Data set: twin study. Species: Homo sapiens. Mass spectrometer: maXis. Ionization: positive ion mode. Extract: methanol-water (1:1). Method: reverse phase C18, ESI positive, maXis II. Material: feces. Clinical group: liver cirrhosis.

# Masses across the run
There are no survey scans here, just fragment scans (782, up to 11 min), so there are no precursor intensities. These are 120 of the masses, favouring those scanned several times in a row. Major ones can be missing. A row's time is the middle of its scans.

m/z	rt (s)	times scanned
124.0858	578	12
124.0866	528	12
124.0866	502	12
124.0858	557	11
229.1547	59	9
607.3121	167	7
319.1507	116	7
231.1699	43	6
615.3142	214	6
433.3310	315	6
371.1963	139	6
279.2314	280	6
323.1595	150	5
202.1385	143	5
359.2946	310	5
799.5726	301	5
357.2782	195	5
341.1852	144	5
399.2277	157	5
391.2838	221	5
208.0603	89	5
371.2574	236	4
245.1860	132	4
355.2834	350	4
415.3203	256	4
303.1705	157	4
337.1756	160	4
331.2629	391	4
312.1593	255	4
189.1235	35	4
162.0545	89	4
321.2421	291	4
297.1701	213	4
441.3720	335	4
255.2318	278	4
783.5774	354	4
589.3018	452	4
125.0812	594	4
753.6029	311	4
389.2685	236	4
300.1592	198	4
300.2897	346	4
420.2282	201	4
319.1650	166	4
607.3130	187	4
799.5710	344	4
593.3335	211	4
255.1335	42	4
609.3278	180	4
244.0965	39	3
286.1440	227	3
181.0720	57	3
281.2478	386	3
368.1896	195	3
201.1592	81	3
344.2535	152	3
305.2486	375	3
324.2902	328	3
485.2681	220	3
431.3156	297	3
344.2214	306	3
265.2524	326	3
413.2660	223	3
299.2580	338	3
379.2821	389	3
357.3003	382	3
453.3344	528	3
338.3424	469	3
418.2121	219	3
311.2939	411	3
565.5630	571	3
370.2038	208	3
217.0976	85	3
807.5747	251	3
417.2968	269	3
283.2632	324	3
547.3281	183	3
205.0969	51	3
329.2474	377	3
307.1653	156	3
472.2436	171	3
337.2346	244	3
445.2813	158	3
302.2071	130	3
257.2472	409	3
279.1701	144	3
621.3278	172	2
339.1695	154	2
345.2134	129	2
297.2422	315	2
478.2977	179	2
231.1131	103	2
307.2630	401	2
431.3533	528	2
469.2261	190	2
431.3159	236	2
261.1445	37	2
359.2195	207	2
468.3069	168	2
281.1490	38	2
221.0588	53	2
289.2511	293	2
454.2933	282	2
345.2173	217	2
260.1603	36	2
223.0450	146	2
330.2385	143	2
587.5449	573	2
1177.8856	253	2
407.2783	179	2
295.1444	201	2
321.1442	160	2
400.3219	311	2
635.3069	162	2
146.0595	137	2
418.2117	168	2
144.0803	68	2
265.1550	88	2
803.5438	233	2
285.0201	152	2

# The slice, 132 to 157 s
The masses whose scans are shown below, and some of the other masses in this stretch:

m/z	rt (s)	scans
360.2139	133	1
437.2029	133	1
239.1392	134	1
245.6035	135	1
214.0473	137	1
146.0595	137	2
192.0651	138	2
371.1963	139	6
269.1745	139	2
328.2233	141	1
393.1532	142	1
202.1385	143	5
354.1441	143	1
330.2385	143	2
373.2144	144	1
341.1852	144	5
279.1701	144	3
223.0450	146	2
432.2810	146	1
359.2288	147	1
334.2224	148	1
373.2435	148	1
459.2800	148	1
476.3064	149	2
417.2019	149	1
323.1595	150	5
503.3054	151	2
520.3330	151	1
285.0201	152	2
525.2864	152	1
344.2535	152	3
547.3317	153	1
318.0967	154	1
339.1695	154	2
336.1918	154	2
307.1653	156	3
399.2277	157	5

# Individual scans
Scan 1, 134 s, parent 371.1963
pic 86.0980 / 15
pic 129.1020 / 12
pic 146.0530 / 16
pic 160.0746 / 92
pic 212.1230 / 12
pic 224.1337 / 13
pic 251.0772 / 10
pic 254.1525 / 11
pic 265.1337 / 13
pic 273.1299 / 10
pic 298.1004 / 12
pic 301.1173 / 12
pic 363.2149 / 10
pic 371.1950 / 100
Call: Ion formula probably C21H27N2O4+.
Assigned peaks: 371.1950 = C21H27N2O4+ precursor; 301.1173 = C16H17N2O4+; 265.1337 = C17H17N2O+; 254.1525 = C17H20NO+; 160.0746 = C10H10NO+; 129.1020 = C6H13N2O+

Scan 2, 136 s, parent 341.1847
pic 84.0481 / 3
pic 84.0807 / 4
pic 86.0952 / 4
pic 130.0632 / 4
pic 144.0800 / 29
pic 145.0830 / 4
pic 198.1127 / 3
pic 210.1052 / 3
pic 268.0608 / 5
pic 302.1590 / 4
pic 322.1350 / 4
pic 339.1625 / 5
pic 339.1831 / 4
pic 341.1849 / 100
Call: Likely formula C20H24N2O3 ([M+H]+, ion C20H25N2O3+).
Ranked candidates for C20H24N2O3 [M+H]+: 0.27 Yohimbic Acid, O=C(O)C1C(O)CCC2CN3CCc4c([nH]c5ccccc45)C3CC21; 0.73 none of these
Assigned peaks: 341.1849 = C20H25N2O3+ precursor; 198.1127 = C10H16NO3+; 144.0800 = C10H10N+; 86.0952 = C5H12N+; 84.0807 = C5H10N+

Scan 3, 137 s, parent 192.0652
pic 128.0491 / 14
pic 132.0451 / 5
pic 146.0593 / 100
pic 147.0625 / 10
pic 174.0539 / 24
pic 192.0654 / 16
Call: Likely (2-oxo-2,3-dihydro-1H-indol-3-yl)acetic acid, O=C(O)CC1C(O)=Nc2ccccc21 (C10H9NO3, [M+H]+). Class: Indoles and derivatives.
Ranked candidates for C10H9NO3 [M+H]+: 0.78 (2-oxo-2,3-dihydro-1H-indol-3-yl)acetic acid, O=C(O)CC1C(O)=Nc2ccccc21; 0.03 4-hydroxy-1,2-dihydroquinoline-2-carboxylic acid, O=C(O)C1C=C(O)c2ccccc2N1; 0.19 none of these
Assigned peaks: 192.0654 = C10H10NO3+ precursor; 174.0539 = C10H8NO2+; 146.0593 = C9H8NO+; 128.0491 = C9H6N+

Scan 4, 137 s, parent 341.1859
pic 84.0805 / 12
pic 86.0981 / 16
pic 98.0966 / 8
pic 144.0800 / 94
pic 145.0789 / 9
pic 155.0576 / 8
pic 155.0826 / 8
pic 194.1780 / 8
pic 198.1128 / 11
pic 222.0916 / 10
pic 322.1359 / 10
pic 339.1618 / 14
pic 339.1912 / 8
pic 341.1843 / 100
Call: Likely Yohimbic Acid, O=C(O)C1C(O)CCC2CN3CCc4c([nH]c5ccccc45)C3CC21 (C20H24N2O3, [M+H]+).
Ranked candidates for C20H24N2O3 [M+H]+: 0.80 Yohimbic Acid, O=C(O)C1C(O)CCC2CN3CCc4c([nH]c5ccccc45)C3CC21; 0.20 none of these
Assigned peaks: 341.1843 = C20H25N2O3+ precursor; 222.0916 = C15H12NO+; 198.1128 = C10H16NO3+; 144.0800 = C10H10N+; 98.0966 = C6H12N+; 84.0805 = C5H10N+ tetrahydropyridinium (piperidine type)

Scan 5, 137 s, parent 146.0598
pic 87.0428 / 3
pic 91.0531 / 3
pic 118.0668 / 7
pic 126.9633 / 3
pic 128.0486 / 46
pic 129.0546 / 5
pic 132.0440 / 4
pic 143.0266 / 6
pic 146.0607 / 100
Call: The ion is C9H8NO+. This scan alone may not settle the call.
Assigned peaks: 146.0607 = C9H8NO+ precursor; 132.0440 = C8H6NO+; 128.0486 = C9H6N+; 91.0531 = C7H7+

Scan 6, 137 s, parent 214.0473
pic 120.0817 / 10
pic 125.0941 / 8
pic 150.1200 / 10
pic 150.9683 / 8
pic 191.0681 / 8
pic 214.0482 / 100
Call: Comes out with scan 3, and together they fit one molecule, C10H9NO3, as [M+H]+ there and [M+Na]+ here. The ion is then C10H9NNaO3+.

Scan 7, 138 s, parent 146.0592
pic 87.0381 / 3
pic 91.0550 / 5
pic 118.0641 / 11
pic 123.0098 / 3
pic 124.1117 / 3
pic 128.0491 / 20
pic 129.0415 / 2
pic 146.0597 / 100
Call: The ion is C9H8NO+. This scan alone may not settle the call.
Assigned peaks: 146.0597 = C9H8NO+ precursor; 128.0491 = C9H6N+; 118.0641 = C8H8N+

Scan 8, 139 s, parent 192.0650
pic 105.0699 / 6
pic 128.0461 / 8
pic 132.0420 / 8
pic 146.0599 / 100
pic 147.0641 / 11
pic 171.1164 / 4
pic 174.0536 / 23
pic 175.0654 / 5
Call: [M+H]+ of C10H9NO3; best candidate, uncertain: (2-oxo-2,3-dihydro-1H-indol-3-yl)acetic acid, O=C(O)CC1C(O)=Nc2ccccc21. This scan alone may not settle the call.
Ranked candidates for C10H9NO3 [M+H]+: 0.57 (2-oxo-2,3-dihydro-1H-indol-3-yl)acetic acid, O=C(O)CC1C(O)=Nc2ccccc21; 0.04 5-hydroxyindole-3-acetic acid, O=C(O)Cc1c[nH]c2ccc(O)cc12; 0.39 none of these
Assigned peaks: 174.0536 = C10H8NO2+; 146.0599 = C9H8NO+; 105.0699 = C8H9+

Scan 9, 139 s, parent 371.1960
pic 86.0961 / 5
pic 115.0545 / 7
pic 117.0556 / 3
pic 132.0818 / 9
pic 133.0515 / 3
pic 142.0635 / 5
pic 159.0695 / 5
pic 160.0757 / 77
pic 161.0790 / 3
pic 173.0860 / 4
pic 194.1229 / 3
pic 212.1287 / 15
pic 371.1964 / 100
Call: Likely formula C21H26N2O4 ([M+H]+, ion C21H27N2O4+).
Ranked candidates for C21H26N2O4 [M+H]+: 0.06 COC(=O)C1C(O)CCC2CN3CCc4c([nH]c5ccc(O)cc45)C3CC21; 0.04 COC(=O)C1C(O)CCC2CN3CCc4c(n(O)c5ccccc45)C3CC21; 0.90 none of these
Assigned peaks: 371.1964 = C21H27N2O4+ precursor; 212.1287 = C11H18NO3+; 160.0757 = C10H10NO+; 115.0545 = C9H7+; 86.0961 = C5H12N+

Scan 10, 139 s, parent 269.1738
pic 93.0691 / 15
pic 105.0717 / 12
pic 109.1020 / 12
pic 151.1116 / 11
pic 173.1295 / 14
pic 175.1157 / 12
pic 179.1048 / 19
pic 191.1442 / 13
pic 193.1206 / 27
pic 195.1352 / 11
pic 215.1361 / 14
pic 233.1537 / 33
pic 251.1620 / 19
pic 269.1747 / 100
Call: Precursor loses H2O to 251.1620. By mass alone: 151.1116 C10H15O+, 93.0691 C7H9+.

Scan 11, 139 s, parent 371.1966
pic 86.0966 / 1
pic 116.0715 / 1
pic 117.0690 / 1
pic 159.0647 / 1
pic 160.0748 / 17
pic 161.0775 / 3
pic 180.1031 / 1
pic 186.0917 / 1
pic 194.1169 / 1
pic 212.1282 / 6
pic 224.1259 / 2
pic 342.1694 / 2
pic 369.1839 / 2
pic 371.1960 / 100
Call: Likely formula C21H26N2O4 ([M+H]+, ion C21H27N2O4+).
Ranked candidates for C21H26N2O4 [M+H]+: 0.06 COC(=O)C1C(O)CCC2CN3CCc4c([nH]c5ccc(O)cc45)C3CC21; 0.04 COC(=O)C1C(O)CCC2CN3CCc4c(n(O)c5ccccc45)C3CC21; 0.90 none of these
Assigned peaks: 371.1960 = C21H27N2O4+ precursor; 342.1694 = C20H24NO4+; 224.1259 = C12H18NO3+; 212.1282 = C11H18NO3+; 194.1169 = C11H16NO2+; 186.0917 = C12H12NO+; 160.0748 = C10H10NO+; 159.0647 = C7H11O4+; 117.0690 = C9H9+; 86.0966 = C5H12N+

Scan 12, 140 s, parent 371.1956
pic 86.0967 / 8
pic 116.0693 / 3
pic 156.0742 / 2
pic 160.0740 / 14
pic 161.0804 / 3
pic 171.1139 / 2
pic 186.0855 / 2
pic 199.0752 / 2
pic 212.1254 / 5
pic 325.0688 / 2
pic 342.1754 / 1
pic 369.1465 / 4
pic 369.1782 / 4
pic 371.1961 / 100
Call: Ion formula probably C21H27N2O4+.

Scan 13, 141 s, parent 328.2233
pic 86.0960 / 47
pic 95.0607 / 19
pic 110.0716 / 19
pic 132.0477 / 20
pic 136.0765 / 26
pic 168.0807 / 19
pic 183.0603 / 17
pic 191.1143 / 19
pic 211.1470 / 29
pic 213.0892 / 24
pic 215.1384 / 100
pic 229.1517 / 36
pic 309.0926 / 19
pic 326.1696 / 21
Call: The ion is C16H30N3O4+. This scan alone may not settle the call. Much of the strong signal is not assigned to this ion.

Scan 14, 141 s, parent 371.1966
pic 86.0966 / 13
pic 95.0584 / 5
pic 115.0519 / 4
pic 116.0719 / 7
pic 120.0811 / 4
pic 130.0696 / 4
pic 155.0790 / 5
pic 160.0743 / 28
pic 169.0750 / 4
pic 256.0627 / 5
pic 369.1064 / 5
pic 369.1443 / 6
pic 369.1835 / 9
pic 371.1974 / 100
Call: Ion formula probably C21H27N2O4+.

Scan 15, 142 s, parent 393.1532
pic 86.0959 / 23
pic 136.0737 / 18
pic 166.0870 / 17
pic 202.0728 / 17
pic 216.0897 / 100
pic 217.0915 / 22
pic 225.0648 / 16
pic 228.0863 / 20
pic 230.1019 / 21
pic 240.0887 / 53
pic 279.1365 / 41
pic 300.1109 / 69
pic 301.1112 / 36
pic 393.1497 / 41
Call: Ranked ion formulas (unconfirmed): C14H26N4O7P+ 0.26. By mass alone: 86.0959 C5H12N+. Commonly read as 86.0959 (leucine or isoleucine immonium), though other structures fit.

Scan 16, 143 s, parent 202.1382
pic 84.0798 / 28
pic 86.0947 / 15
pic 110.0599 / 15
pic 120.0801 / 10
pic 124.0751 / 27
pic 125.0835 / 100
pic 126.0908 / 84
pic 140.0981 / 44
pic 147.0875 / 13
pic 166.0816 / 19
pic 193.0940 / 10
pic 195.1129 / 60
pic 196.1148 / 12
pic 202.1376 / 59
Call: By mass alone: 84.0798 C5H10N+. Commonly read as 84.0798 (lysine or pipecolate immonium), though other structures fit.

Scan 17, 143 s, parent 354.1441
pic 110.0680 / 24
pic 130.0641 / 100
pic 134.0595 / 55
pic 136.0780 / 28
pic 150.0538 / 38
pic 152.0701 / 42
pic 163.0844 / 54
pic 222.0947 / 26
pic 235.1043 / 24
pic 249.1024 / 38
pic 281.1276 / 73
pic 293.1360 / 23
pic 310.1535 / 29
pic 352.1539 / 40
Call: Ion formula probably C19H20N3O4+.
Assigned peaks: 310.1535 = C18H20N3O2+; 281.1276 = C17H17N2O2+; 249.1024 = C16H13N2O+; 152.0701 = C8H10NO2+; 150.0538 = C8H8NO2+; 134.0595 = C8H8NO+; 130.0641 = C9H8N+

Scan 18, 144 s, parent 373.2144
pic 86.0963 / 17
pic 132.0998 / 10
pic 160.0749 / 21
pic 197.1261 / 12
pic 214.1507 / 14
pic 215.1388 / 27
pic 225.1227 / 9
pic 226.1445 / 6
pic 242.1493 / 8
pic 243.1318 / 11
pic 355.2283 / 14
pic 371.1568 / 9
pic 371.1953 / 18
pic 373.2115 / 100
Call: By mass alone: 86.0963 C5H12N+. Commonly read as 86.0963 (leucine or isoleucine immonium), though other structures fit.

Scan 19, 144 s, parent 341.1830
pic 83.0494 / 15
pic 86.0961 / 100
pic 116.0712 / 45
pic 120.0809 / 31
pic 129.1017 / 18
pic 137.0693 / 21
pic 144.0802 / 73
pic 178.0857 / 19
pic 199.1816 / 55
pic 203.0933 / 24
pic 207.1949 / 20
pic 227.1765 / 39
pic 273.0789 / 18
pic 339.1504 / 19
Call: By mass alone: 144.0802 C10H10N+, 120.0809 C8H10N+, 116.0712 C5H10NO2+, 86.0961 C5H12N+, 83.0494 C5H7O+. Commonly read as 120.0809 (phenylalanine immonium), 86.0961 (leucine or isoleucine immonium), though other structures fit.

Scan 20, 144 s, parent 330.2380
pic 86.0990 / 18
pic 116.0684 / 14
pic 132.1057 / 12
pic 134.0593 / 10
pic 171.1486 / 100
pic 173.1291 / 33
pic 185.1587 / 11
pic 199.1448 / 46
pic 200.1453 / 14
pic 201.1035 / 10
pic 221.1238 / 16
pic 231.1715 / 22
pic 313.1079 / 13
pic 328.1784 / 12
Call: Ion formula probably C16H32N3O4+.

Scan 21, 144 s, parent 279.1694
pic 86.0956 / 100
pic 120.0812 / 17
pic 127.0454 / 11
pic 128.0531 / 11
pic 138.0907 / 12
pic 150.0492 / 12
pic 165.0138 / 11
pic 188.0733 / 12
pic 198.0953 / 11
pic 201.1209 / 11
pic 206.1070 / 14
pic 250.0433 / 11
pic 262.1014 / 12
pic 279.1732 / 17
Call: Likely formula C15H22N2O3 ([M+H]+, ion C15H23N2O3+).

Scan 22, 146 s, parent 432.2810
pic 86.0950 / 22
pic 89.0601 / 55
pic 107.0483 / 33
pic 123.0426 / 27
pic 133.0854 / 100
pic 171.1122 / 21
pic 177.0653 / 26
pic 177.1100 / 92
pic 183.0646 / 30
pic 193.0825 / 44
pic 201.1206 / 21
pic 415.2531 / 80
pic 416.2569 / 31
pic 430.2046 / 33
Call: Ion formula probably C18H42NO10+. Another ion of the same compound would help confirm this. Much of the strong signal is not assigned to this ion.

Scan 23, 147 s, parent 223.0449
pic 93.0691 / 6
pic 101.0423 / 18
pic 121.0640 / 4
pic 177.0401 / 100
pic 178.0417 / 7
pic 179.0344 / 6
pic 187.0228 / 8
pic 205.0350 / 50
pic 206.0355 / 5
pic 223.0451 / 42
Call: Likely formula C8H14O3S2 ([M+H]+, ion C8H15O3S2+).
Ranked candidates for C8H14O3S2 [M+H]+: 0.16 O=C(O)C(O)CCCC1CCSS1 (in silico); 0.07 5-(1-oxodithiolan-3-yl)pentanoic acid, O=C(O)CCCCC1CC[S+]([O-])S1; 0.03 2-(dithiolan-4-yl)-2-hydroxypentanoic acid, CCCC(O)(C(=O)O)C1CSSC1; 0.03 5-(2-oxodithiolan-3-yl)pentanoic acid, O=C(O)CCCCC1CCS[S+]1[O-]; 0.03 5-(5-hydroxydithiolan-3-yl)pentanoic acid, O=C(O)CCCCC1CC(O)SS1; 0.68 none of these
Assigned peaks: 223.0451 = C8H15O3S2+ precursor; 205.0350 = C8H13O2S2+; 187.0228 = C8H11OS2+; 177.0401 = C7H13OS2+; 121.0640 = C8H9O+; 101.0423 = C5H9S+; 93.0691 = C7H9+

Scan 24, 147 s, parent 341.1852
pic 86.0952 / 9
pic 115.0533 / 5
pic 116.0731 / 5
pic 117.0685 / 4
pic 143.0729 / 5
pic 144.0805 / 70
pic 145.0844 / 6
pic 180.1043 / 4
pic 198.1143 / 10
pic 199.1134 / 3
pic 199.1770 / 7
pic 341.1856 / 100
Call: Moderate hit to Yohimbic Acid, O=C(O)C1C(O)CCC2CN3CCc4c([nH]c5ccccc45)C3CC21; C20H24N2O3 as [M+H]+. The formula is firmer than the structure. Belongs to Alkaloids and derivatives / Corynanthean-type alkaloids.
Assigned peaks: 341.1856 = C20H25N2O3+ precursor; 198.1143 = C13H14N2+•; 144.0805 = C10H10N+; 117.0685 = C9H9+; 115.0533 = C9H7+

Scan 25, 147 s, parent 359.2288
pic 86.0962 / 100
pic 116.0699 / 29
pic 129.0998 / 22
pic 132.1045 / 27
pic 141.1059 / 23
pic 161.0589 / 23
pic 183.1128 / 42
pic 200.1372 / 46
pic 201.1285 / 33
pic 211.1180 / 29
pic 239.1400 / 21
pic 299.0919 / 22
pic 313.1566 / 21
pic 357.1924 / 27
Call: Ion formula probably C16H31N4O5+.

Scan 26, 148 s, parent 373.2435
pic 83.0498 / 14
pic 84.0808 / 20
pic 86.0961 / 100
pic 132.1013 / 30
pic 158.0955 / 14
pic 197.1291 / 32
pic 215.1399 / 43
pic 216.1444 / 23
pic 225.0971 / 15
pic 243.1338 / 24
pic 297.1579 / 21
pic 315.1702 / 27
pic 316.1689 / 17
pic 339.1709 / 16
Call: Ion formula probably C17H33N4O5+. This scan alone may not settle the call.
Ranked candidates for C17H32N4O5 [M+H]+: 0.05 Leu-Gln-Leu, CC(C)CC(N)C(=O)NC(CCC(N)=O)C(=O)NC(CC(C)C)C(=O)O; 0.04 Gln-Ile-Ile, CCC(C)C(NC(=O)C(NC(=O)C(N)CCC(N)=O)C(C)CC)C(=O)O; 0.03 CCC(C)C(NC(=O)C(NC(=O)C(CCN)NC=O)C(C)CC)C(=O)O (in silico); 0.88 none of these
Assigned peaks: 297.1579 = C15H23NO5+•; 243.1338 = C11H19N2O4+; 158.0955 = C11H12N+; 132.1013 = C6H14NO2+; 86.0961 = C5H12N+; 84.0808 = C5H10N+; 83.0498 = C5H7O+

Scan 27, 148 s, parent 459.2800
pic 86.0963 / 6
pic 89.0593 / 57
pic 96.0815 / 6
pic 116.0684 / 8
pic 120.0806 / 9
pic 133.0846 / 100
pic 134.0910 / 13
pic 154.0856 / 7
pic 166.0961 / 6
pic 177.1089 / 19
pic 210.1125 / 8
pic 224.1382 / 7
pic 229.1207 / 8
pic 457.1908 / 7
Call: Likely decaethylene glycol, OCCOCCOCCOCCOCCOCCOCCOCCOCCOCCO (C20H42O11, [M+H]+). Class: Organooxygen compounds.
Ranked candidates for C20H42O11 [M+H]+: 0.82 decaethylene glycol, OCCOCCOCCOCCOCCOCCOCCOCCOCCOCCO; 0.18 none of these
Assigned peaks: 229.1207 = C15H17O2+; 133.0846 = C6H13O3+; 89.0593 = C4H9O2+

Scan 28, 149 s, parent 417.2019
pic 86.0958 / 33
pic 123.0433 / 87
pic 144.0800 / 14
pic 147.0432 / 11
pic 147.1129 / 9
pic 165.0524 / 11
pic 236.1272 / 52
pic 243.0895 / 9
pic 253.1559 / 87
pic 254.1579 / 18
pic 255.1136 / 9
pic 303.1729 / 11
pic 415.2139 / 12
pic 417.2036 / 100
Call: By mass alone: 144.0800 C10H10N+, 86.0958 C5H12N+. Commonly read as 86.0958 (leucine or isoleucine immonium), though other structures fit.

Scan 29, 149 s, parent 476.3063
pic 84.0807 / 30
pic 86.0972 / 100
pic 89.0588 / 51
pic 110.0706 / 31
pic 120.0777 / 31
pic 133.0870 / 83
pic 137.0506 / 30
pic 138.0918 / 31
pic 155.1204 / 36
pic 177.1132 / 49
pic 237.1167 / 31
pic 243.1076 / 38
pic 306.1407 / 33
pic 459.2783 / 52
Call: Elutes with scan 27, and together they fit one molecule, C20H42O11, as [M+H]+ there and [M+NH4]+ here. So this ion is probably C20H46NO11+.

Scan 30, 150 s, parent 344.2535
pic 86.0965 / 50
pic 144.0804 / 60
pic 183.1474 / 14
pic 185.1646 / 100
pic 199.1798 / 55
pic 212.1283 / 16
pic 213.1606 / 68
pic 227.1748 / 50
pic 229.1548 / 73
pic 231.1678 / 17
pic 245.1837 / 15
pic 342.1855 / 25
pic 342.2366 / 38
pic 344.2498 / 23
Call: Likely formula C17H33N3O4 ([M+H]+, ion C17H34N3O4+).
Assigned peaks: 344.2498 = C17H34N3O4+ precursor; 245.1837 = C12H25N2O3+; 229.1548 = C11H21N2O3+; 227.1748 = C12H23N2O2+; 212.1283 = C11H18NO3+; 199.1798 = C11H23N2O+; 185.1646 = C10H21N2O+; 183.1474 = C10H19N2O+; 144.0804 = C10H10N+; 86.0965 = C5H12N+

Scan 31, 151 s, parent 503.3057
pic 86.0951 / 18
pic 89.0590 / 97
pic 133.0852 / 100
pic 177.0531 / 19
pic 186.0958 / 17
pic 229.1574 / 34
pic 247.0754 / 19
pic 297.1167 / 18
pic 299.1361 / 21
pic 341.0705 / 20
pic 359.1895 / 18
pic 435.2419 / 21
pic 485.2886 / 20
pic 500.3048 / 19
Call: Precursor loses C5H8 to 435.2419. By mass alone: 89.0590 C4H9O2+, 86.0951 C5H12N+. Commonly read as 89.0590 (polyethylene glycol unit), 86.0951 (leucine or isoleucine immonium), though other structures fit.

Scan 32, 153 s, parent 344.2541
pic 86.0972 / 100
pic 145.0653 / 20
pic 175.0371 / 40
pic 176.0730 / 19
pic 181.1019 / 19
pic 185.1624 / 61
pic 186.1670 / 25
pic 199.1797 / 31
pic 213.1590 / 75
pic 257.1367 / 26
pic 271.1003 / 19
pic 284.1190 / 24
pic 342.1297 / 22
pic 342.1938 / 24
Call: Ion formula probably C17H34N3O4+. This scan alone may not settle the call.

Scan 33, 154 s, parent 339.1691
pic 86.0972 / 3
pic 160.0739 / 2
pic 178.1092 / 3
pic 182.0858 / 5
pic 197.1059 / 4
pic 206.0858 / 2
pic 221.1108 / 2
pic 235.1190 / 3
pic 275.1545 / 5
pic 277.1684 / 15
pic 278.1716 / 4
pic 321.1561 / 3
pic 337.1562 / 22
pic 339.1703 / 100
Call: Ion formula probably C20H23N2O3+. This scan alone may not settle the call.

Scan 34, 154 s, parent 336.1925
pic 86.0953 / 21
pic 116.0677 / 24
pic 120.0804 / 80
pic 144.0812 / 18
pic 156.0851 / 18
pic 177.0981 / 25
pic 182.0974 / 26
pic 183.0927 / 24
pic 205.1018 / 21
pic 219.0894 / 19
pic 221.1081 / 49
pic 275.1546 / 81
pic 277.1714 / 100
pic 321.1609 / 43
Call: The ion is C17H26N3O4+. This scan alone may not settle the call.

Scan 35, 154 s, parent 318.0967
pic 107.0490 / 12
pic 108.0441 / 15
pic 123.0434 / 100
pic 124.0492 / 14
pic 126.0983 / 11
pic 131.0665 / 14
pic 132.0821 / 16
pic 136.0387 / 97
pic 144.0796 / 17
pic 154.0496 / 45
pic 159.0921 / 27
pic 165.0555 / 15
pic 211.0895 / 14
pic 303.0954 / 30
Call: Likely formula C16H15NO6 ([M+H]+, ion C16H16NO6+).
Ranked candidates: 0.19 O=C(CCc1ccc(O)c(O)c1)Nc1ccc(O)cc1C(=O)O as [M+H]+; 0.04 Sophorol, O=C1c2ccc(O)cc2OCC1c1cc2c(cc1O)OCO2 as [M+NH4]+; 0.04 O=C(CCc1ccc(O)cc1O)Nc1cc(O)ccc1C(=O)O as [M+H]+; 0.03 O=C(CCc1ccc(O)cc1O)Nc1ccc(O)cc1C(=O)O as [M+H]+; 0.70 none of these
Assigned peaks: 154.0496 = C7H8NO3+; 144.0796 = C10H10N+; 136.0387 = C7H6NO2+; 123.0434 = C7H7O2+; 108.0441 = C6H6NO+; 107.0490 = C7H7O+

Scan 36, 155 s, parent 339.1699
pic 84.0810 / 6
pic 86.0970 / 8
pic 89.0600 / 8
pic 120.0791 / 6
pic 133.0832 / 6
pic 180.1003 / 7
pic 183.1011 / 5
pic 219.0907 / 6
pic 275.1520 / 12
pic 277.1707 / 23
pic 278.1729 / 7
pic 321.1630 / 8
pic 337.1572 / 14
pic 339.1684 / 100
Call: Likely formula C20H22N2O3 ([M+H]+, ion C20H23N2O3+).
Assigned peaks: 339.1684 = C20H23N2O3+ precursor; 277.1707 = C19H21N2+; 275.1520 = C19H19N2+; 219.0907 = C15H11N2+; 183.1011 = C10H15O3+; 180.1003 = C10H14NO2+; 86.0970 = C5H12N+; 84.0810 = C5H10N+

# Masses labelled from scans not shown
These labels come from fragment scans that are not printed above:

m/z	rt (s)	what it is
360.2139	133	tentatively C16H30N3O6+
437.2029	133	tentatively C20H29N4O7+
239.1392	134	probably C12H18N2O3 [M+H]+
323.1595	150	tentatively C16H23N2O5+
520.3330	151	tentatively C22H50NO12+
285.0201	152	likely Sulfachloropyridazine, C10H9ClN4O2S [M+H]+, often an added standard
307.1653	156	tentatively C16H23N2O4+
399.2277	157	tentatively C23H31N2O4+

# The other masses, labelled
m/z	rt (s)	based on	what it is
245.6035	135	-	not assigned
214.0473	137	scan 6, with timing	probably [M+Na]+ of the molecule that gives 192.0651 (likely (2-oxo-2,3-dihydro-1H-indol-3-yl)acetic acid)
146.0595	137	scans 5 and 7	probably C9H8NO+
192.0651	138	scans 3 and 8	likely (2-oxo-2,3-dihydro-1H-indol-3-yl)acetic acid, C10H9NO3 [M+H]+
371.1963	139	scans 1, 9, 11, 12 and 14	probably C21H26N2O4 [M+H]+
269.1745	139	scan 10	not assigned
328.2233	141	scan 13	probably C16H30N3O4+ (the spectrum may be mixed)
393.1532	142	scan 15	not assigned
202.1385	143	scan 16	not assigned
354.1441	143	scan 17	tentatively C19H20N3O4+
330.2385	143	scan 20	tentatively C16H32N3O4+
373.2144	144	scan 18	not assigned
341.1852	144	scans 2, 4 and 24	likely Yohimbic Acid, C20H24N2O3 [M+H]+
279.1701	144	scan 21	probably C15H22N2O3 [M+H]+
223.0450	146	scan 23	probably C8H14O3S2 [M+H]+
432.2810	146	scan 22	tentatively C18H42NO10+ (the spectrum may be mixed)
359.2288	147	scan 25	tentatively C16H31N4O5+
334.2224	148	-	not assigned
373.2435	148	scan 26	tentatively C17H33N4O5+
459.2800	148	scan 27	likely decaethylene glycol, C20H42O11 [M+H]+, usually a lab contaminant
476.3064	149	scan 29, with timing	probably [M+NH4]+ of the molecule that gives 459.2800 (likely decaethylene glycol), usually a lab contaminant
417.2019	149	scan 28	not assigned
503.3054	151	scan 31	not assigned
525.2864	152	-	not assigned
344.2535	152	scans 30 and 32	probably C17H33N3O4 [M+H]+
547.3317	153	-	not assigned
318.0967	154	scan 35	probably C16H15NO6 [M+H]+
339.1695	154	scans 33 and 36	probably C20H22N2O3 [M+H]+
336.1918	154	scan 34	probably C17H26N3O4+

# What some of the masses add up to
- At 138 s, 2 masses probably come from one molecule, likely (2-oxo-2,3-dihydro-1H-indol-3-yl)acetic acid (C10H9NO3): 192.0651 [M+H]+ and 214.0473 [M+Na]+.
- At 148 s, 2 masses probably come from one molecule, likely decaethylene glycol (C20H42O11), usually a lab contaminant: 459.2800 [M+H]+ and 476.3064 [M+NH4]+.